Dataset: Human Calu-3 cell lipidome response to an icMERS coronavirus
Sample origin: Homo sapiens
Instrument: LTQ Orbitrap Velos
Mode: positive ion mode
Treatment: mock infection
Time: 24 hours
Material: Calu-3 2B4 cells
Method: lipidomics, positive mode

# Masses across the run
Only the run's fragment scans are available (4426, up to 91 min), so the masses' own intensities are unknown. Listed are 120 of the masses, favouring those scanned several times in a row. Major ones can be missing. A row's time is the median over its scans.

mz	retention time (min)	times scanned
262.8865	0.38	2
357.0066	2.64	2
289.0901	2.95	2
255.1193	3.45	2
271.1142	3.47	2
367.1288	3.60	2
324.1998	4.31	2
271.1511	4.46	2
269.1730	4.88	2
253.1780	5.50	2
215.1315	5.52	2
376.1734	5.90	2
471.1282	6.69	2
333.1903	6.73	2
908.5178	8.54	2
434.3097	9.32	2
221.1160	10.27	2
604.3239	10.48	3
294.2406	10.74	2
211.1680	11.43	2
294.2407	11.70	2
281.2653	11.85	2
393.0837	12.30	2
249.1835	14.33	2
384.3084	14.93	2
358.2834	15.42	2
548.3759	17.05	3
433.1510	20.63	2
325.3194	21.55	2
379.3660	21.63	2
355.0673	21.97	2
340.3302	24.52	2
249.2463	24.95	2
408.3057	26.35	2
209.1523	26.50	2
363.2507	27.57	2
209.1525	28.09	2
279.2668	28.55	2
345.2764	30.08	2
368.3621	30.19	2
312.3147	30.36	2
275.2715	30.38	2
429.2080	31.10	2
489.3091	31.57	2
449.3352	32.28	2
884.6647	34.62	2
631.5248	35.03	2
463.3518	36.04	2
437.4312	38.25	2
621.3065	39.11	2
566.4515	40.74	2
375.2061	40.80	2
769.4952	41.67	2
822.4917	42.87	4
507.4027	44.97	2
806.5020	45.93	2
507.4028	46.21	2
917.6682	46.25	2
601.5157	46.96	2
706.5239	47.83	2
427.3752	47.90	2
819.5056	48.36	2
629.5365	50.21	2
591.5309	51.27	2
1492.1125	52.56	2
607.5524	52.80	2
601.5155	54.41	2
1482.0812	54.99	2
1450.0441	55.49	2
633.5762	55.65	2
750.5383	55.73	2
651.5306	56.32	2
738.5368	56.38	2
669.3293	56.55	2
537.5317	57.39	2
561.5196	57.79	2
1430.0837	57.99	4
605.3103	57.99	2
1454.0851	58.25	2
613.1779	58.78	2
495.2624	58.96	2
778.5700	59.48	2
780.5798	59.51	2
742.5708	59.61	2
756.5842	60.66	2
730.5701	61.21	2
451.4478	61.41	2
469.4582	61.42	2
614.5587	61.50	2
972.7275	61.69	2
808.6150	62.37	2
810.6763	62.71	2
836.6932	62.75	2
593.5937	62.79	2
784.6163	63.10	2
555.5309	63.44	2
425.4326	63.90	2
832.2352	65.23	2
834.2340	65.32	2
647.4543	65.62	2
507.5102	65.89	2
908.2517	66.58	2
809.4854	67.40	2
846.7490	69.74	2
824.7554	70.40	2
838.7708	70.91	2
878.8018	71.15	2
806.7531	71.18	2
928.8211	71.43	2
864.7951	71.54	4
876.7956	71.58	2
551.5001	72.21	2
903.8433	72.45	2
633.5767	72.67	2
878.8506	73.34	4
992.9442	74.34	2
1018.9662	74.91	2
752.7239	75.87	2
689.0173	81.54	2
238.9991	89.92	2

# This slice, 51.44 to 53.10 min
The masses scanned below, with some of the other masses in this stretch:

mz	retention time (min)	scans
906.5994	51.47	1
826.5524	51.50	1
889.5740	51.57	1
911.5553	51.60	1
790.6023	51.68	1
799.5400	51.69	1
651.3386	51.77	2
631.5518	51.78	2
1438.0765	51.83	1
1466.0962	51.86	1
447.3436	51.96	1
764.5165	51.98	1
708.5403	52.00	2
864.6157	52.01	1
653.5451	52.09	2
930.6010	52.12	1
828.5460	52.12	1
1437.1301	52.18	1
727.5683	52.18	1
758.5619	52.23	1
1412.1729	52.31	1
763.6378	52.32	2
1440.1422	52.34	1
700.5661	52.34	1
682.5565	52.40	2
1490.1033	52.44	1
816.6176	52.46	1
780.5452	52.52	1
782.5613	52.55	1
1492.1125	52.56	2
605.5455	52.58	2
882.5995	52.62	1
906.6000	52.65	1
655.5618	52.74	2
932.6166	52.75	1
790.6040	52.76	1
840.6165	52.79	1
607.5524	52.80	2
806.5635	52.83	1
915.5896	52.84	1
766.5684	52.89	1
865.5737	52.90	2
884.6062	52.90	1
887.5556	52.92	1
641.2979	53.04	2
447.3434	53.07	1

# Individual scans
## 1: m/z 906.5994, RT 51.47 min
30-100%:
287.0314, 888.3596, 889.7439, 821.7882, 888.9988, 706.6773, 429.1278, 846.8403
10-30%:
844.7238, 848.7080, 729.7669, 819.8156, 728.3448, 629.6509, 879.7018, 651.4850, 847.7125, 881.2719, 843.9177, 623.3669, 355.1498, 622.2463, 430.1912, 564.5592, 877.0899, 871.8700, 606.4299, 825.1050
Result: Ion formula probably C47H89NO13P+. A better scan would help confirm this. Some main peaks are unassigned, so the spectrum may be mixed.

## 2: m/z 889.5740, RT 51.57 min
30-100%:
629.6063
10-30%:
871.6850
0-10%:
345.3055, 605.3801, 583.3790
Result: Tentatively the lipid PI 38:3 (C47H85O13P, [M+H]+). A better scan would help confirm this.
Assigned peaks: 629.6063 C39H81O5+

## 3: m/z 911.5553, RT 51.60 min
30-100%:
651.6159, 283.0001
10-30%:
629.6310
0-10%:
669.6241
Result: Elutes with scan 2, and together they fit one molecule, C47H85O13P, as [M+H]+ there and [M+Na]+ here. So this ion is probably C47H85NaO13P+.

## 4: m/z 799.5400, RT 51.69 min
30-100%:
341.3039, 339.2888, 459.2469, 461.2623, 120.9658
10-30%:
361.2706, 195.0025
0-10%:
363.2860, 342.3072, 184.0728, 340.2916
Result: Ion formula probably C42H81NaO10P+.
Assigned peaks: 195.0025 C3H9NaO6P+; 339.2888 C21H39O3+; 341.3039 C21H41O3+; 361.2706 C21H38NaO3+; 363.2860 C21H40NaO3+; 459.2469 C21H41NaO7P+; 461.2623 C21H43NaO7P+

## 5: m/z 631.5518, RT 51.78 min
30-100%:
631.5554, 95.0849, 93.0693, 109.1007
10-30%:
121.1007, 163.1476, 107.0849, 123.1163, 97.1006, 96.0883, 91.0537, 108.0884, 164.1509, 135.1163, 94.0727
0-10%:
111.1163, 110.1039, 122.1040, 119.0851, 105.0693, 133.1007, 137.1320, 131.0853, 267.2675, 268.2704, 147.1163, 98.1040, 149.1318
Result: By mass alone: 163.1476 C12H19+, 149.1318 C11H17+, 147.1163 C11H15+, 137.1320 C10H17+, 135.1163 C10H15+, 133.1007 C10H13+, 131.0853 C10H11+, 123.1163 C9H15+, 121.1007 C9H13+, 119.0851 C9H11+, 111.1163 C8H15+, 109.1007 C8H13+, 107.0849 C8H11+, 105.0693 C8H9+, 97.1006 C7H13+, 95.0849 C7H11+, 93.0693 C7H9+, 91.0537 C7H7+. Commonly read as 91.0537 (benzyl or tropylium), though other structures fit. Formula candidates: C43H71N2O+, score 0.29. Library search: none.

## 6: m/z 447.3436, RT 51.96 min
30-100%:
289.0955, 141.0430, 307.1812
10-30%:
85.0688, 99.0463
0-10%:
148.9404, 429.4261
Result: Ion formula probably C28H47O4+. A better scan would help confirm this. Some main peaks are unassigned, so the spectrum may be mixed.

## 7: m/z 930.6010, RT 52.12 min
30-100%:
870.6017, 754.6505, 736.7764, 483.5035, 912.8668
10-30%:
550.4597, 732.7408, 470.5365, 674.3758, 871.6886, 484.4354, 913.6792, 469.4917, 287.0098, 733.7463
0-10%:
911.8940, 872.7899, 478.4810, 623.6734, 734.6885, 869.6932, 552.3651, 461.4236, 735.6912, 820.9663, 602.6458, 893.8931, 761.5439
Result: Ion formula probably C49H89NO13P+.

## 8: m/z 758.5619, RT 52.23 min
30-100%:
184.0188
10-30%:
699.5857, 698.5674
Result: Ion formula probably C42H81NO8P+. A better scan would help confirm this. Some main peaks are unassigned, so the spectrum may be mixed.

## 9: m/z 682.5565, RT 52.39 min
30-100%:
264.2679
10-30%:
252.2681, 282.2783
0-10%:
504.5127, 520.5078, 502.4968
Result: Probably HexCer 34:1;O2, C40H77NO8, as [M+H-H2O]+.
Assigned peaks: 252.2681 C17H34N+; 264.2679 C18H34N+; 282.2783 C18H36NO+; 504.5127 C34H66NO+; 520.5078 C34H66NO2+

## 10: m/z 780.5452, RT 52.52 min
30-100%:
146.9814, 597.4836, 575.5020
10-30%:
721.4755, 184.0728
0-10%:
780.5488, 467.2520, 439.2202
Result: C42H80NNaO8P+; most likely C42H80NO8P as [M+Na]+. No structure assigned. Class: Glycerophospholipids.
Assigned peaks: 146.9814 C2H5NaO4P+; 467.2520 C23H41NaO6P+; 721.4755 C39H71NaO8P+ loss of C3H9N; 780.5488 precursor

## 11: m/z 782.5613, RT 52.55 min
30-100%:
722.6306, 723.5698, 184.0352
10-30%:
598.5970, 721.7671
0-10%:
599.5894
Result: Ion formula probably C44H81NO8P+. A better scan would help confirm this.

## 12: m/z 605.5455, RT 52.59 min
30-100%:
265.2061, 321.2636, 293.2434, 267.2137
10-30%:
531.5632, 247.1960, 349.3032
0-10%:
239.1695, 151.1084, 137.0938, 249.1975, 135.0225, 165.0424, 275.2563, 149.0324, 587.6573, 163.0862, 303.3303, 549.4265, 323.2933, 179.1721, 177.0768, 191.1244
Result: Ion formula C39H73O4+; adduct and structure open. A better scan would help confirm this.

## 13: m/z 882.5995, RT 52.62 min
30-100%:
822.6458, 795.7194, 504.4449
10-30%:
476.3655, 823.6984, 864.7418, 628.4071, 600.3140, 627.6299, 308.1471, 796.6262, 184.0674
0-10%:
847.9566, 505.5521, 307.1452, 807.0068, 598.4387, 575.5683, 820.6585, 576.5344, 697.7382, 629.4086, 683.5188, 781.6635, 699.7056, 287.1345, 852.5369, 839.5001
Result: Ion formula probably C45H89NO13P+. Another ion of the same compound would help confirm this. Some main peaks are unassigned, so the spectrum may be mixed.

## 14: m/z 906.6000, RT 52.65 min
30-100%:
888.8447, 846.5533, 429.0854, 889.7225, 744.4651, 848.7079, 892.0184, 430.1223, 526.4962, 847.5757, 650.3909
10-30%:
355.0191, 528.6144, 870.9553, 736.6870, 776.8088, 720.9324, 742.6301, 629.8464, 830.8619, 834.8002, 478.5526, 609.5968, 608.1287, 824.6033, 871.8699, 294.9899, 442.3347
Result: Ion formula probably C47H89NO13P+. A better scan would help confirm this.

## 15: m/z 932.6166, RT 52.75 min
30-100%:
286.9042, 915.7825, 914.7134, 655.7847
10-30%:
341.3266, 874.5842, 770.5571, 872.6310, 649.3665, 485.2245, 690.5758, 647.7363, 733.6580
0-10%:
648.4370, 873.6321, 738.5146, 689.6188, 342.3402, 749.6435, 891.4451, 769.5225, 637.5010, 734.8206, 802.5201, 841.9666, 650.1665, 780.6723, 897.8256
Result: Ion formula probably C49H91NO13P+. Some main peaks are unassigned, so the spectrum may be mixed.

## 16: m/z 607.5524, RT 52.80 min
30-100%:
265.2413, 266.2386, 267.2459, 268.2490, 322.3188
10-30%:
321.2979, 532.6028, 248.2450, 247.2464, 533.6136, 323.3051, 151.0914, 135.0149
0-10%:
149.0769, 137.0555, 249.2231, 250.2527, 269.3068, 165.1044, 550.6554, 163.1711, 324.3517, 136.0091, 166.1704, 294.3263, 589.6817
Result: Ion formula probably C39H73O4+. The selected precursor is its M+2 isotope peak.

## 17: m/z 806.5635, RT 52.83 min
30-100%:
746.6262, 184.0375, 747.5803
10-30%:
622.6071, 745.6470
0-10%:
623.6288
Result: Ion formula C46H81NO8P+; adduct and structure open. A better scan would help confirm this. Some main peaks are unassigned, so the spectrum may be mixed.

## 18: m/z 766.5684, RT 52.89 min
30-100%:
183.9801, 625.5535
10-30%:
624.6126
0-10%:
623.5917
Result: Ion formula probably C44H81NO7P+.

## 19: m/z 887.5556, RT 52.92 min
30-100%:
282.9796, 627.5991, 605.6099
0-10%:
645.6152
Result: Ion formula probably C45H85NaO13P+. A better scan would help confirm this.

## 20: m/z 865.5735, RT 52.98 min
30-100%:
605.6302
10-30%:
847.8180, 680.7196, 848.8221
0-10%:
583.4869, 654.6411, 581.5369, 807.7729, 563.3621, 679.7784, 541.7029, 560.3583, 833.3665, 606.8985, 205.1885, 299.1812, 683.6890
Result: Ion formula probably C45H86O13P+. Another ion of the same compound would help confirm this. Some main peaks are unassigned, so the spectrum may be mixed.

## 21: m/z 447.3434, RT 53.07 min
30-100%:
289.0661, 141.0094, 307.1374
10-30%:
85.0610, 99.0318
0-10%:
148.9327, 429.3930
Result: Ion formula probably C28H47O4+. A better scan would help confirm this. Some main peaks are unassigned, so the spectrum may be mixed.

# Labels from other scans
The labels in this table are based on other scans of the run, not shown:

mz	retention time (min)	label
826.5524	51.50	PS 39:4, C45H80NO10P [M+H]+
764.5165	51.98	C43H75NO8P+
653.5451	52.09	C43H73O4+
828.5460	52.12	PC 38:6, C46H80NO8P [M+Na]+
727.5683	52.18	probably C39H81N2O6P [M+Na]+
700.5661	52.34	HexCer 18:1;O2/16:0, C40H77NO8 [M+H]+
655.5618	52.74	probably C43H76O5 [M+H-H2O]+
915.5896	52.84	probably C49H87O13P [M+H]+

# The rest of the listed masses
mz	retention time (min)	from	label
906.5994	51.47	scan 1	tentatively C47H89NO13P+ (the spectrum may be mixed)
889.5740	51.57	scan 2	tentatively PI 38:3, C47H85O13P [M+H]+
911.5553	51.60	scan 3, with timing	probably [M+Na]+ of the molecule that gives 889.5740 (tentatively PI 38:3)
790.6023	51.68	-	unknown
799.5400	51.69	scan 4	tentatively C42H81NaO10P+
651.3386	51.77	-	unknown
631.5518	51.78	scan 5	unknown
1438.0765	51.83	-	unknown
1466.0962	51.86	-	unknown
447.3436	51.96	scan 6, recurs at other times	tentatively C28H47O4+ (the spectrum may be mixed) (perhaps background, or a peak's tail)
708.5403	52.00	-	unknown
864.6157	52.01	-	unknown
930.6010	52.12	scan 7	tentatively C49H89NO13P+
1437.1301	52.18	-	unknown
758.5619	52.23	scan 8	tentatively C42H81NO8P+ (the spectrum may be mixed)
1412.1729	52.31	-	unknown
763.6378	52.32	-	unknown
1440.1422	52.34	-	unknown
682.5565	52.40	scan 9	likely HexCer 34:1;O2, C40H77NO8 [M+H-H2O]+
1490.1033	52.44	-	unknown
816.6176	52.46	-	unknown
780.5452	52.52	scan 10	probably C42H80NO8P [M+Na]+
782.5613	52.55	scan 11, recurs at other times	tentatively C44H81NO8P+ (perhaps background, or a peak's tail)
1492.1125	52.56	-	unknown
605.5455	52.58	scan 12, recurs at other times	probably C39H73O4+ (perhaps background, or a peak's tail)
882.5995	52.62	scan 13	tentatively C45H89NO13P+ (the spectrum may be mixed)
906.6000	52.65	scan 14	tentatively C47H89NO13P+
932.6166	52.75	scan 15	tentatively C49H91NO13P+ (the spectrum may be mixed)
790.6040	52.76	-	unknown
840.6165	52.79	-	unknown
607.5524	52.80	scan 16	perhaps an isotope peak of C39H73O4+
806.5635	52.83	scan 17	probably C46H81NO8P+ (the spectrum may be mixed)
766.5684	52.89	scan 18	tentatively C44H81NO7P+
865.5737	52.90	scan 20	tentatively C45H86O13P+ (the spectrum may be mixed)
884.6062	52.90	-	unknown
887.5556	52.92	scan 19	tentatively C45H85NaO13P+
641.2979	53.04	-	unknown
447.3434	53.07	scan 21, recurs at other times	tentatively C28H47O4+ (the spectrum may be mixed) (perhaps background, or a peak's tail)

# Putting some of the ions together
- At 51.57 min, 2 masses probably come from one molecule, tentatively PI 38:3 (C47H85O13P): 889.5740 [M+H]+ and 911.5553 [M+Na]+.